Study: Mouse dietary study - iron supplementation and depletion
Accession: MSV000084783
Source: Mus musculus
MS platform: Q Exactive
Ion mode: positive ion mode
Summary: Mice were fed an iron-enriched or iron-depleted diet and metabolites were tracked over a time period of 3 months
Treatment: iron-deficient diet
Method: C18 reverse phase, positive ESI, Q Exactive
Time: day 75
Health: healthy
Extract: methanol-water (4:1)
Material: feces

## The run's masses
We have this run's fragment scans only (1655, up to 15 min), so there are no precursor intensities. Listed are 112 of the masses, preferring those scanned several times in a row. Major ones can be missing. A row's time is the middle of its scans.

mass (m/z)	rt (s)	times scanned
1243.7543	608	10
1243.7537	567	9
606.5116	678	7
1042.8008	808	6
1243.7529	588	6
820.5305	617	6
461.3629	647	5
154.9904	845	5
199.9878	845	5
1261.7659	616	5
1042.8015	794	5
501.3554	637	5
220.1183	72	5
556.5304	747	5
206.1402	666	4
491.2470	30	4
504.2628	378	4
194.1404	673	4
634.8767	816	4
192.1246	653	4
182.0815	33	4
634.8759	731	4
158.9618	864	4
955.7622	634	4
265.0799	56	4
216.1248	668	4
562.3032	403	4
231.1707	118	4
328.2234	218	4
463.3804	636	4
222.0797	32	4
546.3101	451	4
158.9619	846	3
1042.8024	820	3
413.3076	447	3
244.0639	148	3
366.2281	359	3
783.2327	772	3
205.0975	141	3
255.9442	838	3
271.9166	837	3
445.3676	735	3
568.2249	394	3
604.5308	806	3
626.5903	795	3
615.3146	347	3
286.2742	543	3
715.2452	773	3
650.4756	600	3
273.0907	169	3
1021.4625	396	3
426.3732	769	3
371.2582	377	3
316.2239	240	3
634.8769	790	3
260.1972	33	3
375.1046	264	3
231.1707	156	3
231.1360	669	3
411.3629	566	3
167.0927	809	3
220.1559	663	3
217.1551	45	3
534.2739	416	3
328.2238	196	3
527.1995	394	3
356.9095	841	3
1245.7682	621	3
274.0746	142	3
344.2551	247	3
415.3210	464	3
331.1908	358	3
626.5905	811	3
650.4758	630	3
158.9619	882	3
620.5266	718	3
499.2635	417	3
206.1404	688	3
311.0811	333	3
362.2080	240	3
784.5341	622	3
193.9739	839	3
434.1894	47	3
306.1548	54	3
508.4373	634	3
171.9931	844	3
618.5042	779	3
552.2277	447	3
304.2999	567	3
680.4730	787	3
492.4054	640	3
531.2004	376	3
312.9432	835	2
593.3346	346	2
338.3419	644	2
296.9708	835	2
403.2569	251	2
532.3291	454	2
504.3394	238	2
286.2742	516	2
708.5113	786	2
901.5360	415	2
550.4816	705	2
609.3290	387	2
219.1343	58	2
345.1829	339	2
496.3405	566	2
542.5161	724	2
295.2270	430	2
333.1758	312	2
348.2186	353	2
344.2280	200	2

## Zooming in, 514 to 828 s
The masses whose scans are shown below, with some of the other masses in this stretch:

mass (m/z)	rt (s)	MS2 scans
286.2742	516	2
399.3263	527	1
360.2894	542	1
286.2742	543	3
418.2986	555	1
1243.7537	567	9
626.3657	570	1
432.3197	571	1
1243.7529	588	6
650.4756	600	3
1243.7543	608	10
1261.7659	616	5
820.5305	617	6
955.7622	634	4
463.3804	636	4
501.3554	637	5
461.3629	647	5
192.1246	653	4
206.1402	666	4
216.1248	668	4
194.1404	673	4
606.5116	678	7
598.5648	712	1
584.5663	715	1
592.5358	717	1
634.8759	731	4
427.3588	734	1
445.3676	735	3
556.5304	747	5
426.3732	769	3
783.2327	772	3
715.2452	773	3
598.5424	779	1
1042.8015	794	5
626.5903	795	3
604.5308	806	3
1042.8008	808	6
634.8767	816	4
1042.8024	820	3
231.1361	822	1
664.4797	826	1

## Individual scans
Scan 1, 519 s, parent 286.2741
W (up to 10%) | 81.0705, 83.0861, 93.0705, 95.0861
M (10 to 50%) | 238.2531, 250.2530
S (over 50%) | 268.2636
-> C17H36NO2+; most likely C17H35NO2 as [M+H]+. No structure assigned. Confidence 1.00.
Peak formulas, by exact mass: 81.0705 C6H9+ | 95.0861 C7H11+ | 238.2531 C16H32N+ loss of CH4O2 | 250.2530 C17H32N+ loss of 2 H2O | 268.2636 C17H34NO+ loss of H2O

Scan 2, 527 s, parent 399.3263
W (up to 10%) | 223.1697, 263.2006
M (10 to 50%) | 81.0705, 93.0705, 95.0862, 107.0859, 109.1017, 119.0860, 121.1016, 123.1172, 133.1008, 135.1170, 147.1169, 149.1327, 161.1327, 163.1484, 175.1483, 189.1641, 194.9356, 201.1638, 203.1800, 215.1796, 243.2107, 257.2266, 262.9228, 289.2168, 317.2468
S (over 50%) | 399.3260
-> C27H43O2+; most likely C27H46O4 as [M+H-2H2O]+. No structure assigned. Confidence 0.74.
Peak formulas, by exact mass: 81.0705 C6H9+ | 93.0705 C7H9+ | 95.0862 C7H11+ | 107.0859 C8H11+ | 109.1017 C8H13+ | 119.0860 C9H11+ | 121.1016 C9H13+ | 123.1172 C9H15+ | 133.1008 C10H13+ | 135.1170 C10H15+ | 147.1169 C11H15+ | 149.1327 C11H17+ | 161.1327 C12H17+ | 163.1484 C12H19+ | 175.1483 C13H19+ | 189.1641 C14H21+ | 201.1638 C15H21+ | 203.1800 C15H23+ | 215.1796 C16H23+ | 223.1697 C14H23O2+ | 243.2107 C18H27+ | 257.2266 C19H29+ | 263.2006 C17H27O2+ | 289.2168 C19H29O2+ | 317.2468 C21H33O2+ loss of C6H10 | 399.3260 precursor
Candidates, with the chance of each: 3beta,7beta-Dihydroxy-5beta-cholestan-26-oic acid, CC(CCCC(C)C1CCC2C3C(O)CC4CC(O)CCC4(C)C3CCC12C)C(=O)O as [M+H-2H2O]+ (0.18) | 3-hydroxy-5-cholestenoic acid, CC(CCCC(C)C1CCC2C3CC=C4CC(O)CCC4(C)C3CCC12C)C(=O)O as [M+H-H2O]+ (0.18) | other (0.64)

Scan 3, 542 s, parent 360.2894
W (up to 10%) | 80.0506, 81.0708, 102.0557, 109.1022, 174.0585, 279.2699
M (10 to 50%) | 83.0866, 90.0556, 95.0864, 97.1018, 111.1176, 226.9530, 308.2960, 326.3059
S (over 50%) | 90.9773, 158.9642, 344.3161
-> Ion formula C23H38NO2+; adduct and structure open. A better scan would help confirm this. Much of the strong signal is not assigned to this ion.

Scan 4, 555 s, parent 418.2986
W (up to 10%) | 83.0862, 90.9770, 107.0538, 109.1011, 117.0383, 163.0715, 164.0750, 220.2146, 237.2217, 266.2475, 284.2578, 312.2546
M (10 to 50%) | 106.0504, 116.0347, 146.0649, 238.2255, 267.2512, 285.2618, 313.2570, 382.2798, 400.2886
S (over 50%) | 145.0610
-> Best ion formula, uncertain: C21H41N2O6+. What was isolated is the M+1 isotope of that ion.

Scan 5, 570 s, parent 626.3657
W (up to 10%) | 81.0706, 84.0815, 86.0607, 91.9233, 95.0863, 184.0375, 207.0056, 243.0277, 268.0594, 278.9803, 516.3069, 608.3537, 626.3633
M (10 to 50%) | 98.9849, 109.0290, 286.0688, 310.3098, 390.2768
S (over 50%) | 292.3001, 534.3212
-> Best ion formula, uncertain: C29H57NO11P+. Confidence 0.57.
Peak formulas, by exact mass: 81.0706 C6H9+ | 84.0815 C5H10N+ | 86.0607 C4H8NO+ | 95.0863 C7H11+ | 98.9849 H4O4P+ | 109.0290 C6H5O2+ | 184.0375 C4H11NO5P+ | 207.0056 C6H8O6P+ | 243.0277 C6H12O8P+ | 268.0594 C8H15NO7P+ | 286.0688 C8H17NO8P+ | 292.3001 C20H38N+ | 310.3098 C20H40NO+ | 390.2768 C20H41NO4P+ | 534.3212 C26H49NO8P+ loss of C3H8O3 | 626.3633 precursor

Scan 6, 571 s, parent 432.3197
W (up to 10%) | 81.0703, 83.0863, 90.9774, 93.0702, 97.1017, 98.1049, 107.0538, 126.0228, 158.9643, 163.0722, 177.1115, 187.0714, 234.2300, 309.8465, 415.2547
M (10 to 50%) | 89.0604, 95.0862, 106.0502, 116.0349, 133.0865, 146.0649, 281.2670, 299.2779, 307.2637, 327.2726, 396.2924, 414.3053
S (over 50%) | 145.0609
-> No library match. No confident formula. By mass alone: 145.0609 C5H9N2O3+, 133.0865 C6H13O3+, 116.0349 C4H6NO3+, 106.0502 C3H8NO3+, 95.0862 C7H11+, 93.0702 C7H9+, 89.0604 C4H9O2+, 83.0863 C6H11+, 81.0703 C6H9+.

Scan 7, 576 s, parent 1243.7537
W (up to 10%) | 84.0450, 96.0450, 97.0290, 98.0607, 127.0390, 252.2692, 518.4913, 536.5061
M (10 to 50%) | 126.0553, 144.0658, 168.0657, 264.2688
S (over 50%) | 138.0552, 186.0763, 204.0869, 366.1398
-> Tentatively iGb4Cer t18:0/16:1, CCCCCCC=CCCCCCCCC(=O)NC(COC1OC(CO)C(OC2OC(CO)C(O)C(OC3OC(CO)C(O)C(OC4OC(CO)C(O)C(O)C4NC(C)=O)C3O)C2O)C(O)C1O)C(O)C(O)CCCCCCCCCCCCCC or a related isomer (C60H110N2O24, [M+H]+). Confidence 0.52. Class: Sphingolipids.
Peak formulas, by exact mass: 84.0450 C4H6NO+ | 96.0450 C5H6NO+ | 97.0290 C5H5O2+ | 98.0607 C5H8NO+ | 126.0553 C6H8NO2+ | 127.0390 C6H7O3+ | 138.0552 C7H8NO2+ | 144.0658 C6H10NO3+ | 168.0657 C8H10NO3+ | 186.0763 C8H12NO4+ | 204.0869 C8H14NO5+ | 252.2692 C17H34N+ | 264.2688 C18H34N+ | 366.1398 C14H24NO10+

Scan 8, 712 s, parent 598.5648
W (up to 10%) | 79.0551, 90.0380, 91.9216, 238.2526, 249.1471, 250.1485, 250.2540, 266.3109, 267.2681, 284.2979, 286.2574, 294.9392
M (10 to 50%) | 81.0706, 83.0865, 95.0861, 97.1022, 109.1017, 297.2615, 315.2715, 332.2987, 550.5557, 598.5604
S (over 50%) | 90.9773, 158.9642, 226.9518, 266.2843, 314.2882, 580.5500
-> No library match. No confident formula. By mass alone: 109.1017 C8H13+, 97.1022 C7H13+, 95.0861 C7H11+, 83.0865 C6H11+, 81.0706 C6H9+.

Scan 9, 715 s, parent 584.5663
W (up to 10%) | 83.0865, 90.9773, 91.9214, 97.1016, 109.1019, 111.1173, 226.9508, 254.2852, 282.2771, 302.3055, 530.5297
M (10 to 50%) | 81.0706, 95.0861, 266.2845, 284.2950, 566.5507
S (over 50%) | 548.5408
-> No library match. No confident formula. By mass alone: 97.1016 C7H13+, 95.0861 C7H11+, 83.0865 C6H11+, 81.0706 C6H9+.

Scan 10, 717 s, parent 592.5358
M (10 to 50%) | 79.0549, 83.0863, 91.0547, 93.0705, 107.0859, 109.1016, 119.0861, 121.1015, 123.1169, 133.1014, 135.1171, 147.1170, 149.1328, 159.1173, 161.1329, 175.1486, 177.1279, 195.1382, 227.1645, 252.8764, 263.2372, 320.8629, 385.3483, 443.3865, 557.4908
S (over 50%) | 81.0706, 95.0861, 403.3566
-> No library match. No confident formula. By mass alone: 161.1329 C12H17+, 159.1173 C12H15+, 149.1328 C11H17+, 147.1170 C11H15+, 135.1171 C10H15+, 133.1014 C10H13+, 123.1169 C9H15+, 121.1015 C9H13+, 119.0861 C9H11+, 109.1016 C8H13+, 107.0859 C8H11+, 95.0861 C7H11+, 93.0705 C7H9+, 91.0547 C7H7+, 83.0863 C6H11+, 81.0706 C6H9+, 79.0549 C6H7+.

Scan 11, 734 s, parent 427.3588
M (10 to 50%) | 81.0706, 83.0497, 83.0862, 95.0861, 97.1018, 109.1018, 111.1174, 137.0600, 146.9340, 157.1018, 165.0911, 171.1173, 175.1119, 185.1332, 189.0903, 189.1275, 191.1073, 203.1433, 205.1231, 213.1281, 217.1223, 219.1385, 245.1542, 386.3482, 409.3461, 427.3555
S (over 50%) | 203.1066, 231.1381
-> Best ion formula, uncertain: C29H47O2+. May be an in-source fragment. Confidence 0.52.
Peak formulas, by exact mass: 81.0706 C6H9+ | 83.0497 C5H7O+ | 83.0862 C6H11+ | 95.0861 C7H11+ | 97.1018 C7H13+ | 109.1018 C8H13+ | 111.1174 C8H15+ | 137.0600 C8H9O2+ | 157.1018 C12H13+ | 165.0911 C10H13O2+ | 171.1173 C13H15+ | 175.1119 C12H15O+ | 185.1332 C14H17+ | 189.1275 C13H17O+ | 191.1073 C12H15O2+ | 203.1066 C13H15O2+ | 203.1433 C14H19O+ | 205.1231 C13H17O2+ | 213.1281 C15H17O+ | 217.1223 C14H17O2+ | 219.1385 C14H19O2+ | 231.1381 C15H19O2+ | 245.1542 C16H21O2+ | 409.3461 C29H45O+ loss of H2O | 427.3555 precursor

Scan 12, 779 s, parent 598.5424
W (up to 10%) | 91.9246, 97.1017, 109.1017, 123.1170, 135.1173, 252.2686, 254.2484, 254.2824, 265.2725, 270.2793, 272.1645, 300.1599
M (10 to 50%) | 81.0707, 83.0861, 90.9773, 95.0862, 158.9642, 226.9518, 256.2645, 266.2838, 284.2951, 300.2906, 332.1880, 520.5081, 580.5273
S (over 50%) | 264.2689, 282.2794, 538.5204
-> C36H72NO5+; most likely C36H71NO5 as [M+H]+. No structure assigned. Confidence 0.99.
Peak formulas, by exact mass: 81.0707 C6H9+ | 83.0861 C6H11+ | 95.0862 C7H11+ | 97.1017 C7H13+ | 109.1017 C8H13+ | 123.1170 C9H15+ | 252.2686 C17H34N+ | 254.2484 C16H32NO+ | 256.2645 C16H34NO+ | 264.2689 C18H34N+ | 266.2838 C18H36N+ | 270.2793 C17H36NO+ | 282.2794 C18H36NO+ | 284.2951 C18H38NO+ | 300.2906 C18H38NO2+ | 520.5081 C34H66NO2+ loss of C2H6O3 | 538.5204 C34H68NO3+ loss of C2H4O2

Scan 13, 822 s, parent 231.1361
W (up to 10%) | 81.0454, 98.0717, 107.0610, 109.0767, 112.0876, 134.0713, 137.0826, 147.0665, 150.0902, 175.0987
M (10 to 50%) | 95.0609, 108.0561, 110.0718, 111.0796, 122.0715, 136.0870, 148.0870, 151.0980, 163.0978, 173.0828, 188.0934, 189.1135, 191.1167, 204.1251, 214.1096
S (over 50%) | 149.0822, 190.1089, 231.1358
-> Best ion formula, uncertain: C11H15N6+. Another ion of the same compound would help confirm this. Confidence 0.89.
Peak formulas, by exact mass: 81.0454 C4H5N2+ | 95.0609 C5H7N2+ | 98.0717 C4H8N3+ | 107.0610 C6H7N2+ | 108.0561 C5H6N3+ | 109.0767 C6H9N2+ | 110.0718 C5H8N3+ | 112.0876 C5H10N3+ | 122.0715 C6H8N3+ | 134.0713 C7H8N3+ loss of C4H7N3 | 136.0870 C7H10N3+ loss of C4H5N3 | 137.0826 C6H9N4+ loss of C5H6N2 | 147.0665 C7H7N4+ loss of C4H8N2 | 148.0870 C8H10N3+ loss of C3H5N3 | 149.0822 C7H9N4+ loss of C4H6N2 | 150.0902 C7H10N4+• | 151.0980 C7H11N4+ loss of C4H4N2 | 163.0978 C8H11N4+ loss of C3H4N2 | 173.0828 C9H9N4+ loss of C2H6N2 | 175.0987 C9H11N4+ loss of C2H4N2 | 188.0934 C9H10N5+ loss of C2H5N | 189.1135 C10H13N4+ loss of CH2N2 | 190.1089 C9H12N5+ loss of C2H3N | 191.1167 C9H13N5+• | 204.1251 C10H14N5+ loss of HCN | 214.1096 C11H12N5+ loss of NH3 | 231.1358 precursor

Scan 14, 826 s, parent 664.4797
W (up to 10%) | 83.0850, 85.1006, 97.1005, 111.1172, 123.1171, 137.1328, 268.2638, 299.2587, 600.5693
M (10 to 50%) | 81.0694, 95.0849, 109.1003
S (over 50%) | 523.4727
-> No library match. Tentative formulas, best first: C38H66NO8+, score 0.79. Top candidate: [M+H]+ of C38H65NO8. If C38H66NO8+: peaks explained: 523.4727 C33H63O4+, 299.2587 C18H35O3+, 268.2638 C17H34NO+, 137.1328 C10H17+, 123.1171 C9H15+, 111.1172 C8H15+, 97.1005 C7H13+, 95.0849 C7H11+, 85.1006 C6H13+, 83.0850 C6H11+, 81.0694 C6H9+.

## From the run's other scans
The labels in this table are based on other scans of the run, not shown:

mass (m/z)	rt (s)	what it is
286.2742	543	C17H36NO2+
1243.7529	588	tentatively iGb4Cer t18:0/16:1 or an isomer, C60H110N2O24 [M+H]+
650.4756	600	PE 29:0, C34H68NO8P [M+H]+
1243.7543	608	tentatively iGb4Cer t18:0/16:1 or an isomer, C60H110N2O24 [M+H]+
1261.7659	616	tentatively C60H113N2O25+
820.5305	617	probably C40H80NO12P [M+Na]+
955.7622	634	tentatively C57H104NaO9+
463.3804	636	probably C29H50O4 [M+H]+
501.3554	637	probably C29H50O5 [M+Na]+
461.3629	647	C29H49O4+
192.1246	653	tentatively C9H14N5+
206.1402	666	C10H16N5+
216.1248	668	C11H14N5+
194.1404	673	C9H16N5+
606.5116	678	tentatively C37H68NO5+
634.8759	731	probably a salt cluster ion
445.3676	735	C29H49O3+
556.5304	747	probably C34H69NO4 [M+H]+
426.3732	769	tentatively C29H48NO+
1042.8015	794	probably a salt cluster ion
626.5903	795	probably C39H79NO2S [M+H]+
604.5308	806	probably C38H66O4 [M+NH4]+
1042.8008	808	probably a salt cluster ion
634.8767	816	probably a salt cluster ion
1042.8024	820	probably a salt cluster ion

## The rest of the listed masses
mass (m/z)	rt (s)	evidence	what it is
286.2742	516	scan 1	probably C17H35NO2 [M+H]+
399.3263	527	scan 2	probably C27H46O4 [M+H-2H2O]+
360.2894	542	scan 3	probably C23H38NO2+ (the spectrum may be mixed)
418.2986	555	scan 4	perhaps an isotope peak of C21H41N2O6+
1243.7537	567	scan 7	tentatively iGb4Cer t18:0/16:1 or an isomer, C60H110N2O24 [M+H]+
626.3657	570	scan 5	tentatively C29H57NO11P+
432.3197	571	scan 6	unknown
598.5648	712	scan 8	unknown
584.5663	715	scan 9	unknown
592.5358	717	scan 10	unknown
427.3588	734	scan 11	tentatively C29H47O2+
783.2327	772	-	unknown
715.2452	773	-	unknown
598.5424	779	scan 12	probably C36H71NO5 [M+H]+
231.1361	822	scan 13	tentatively C11H15N6+
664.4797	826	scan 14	unknown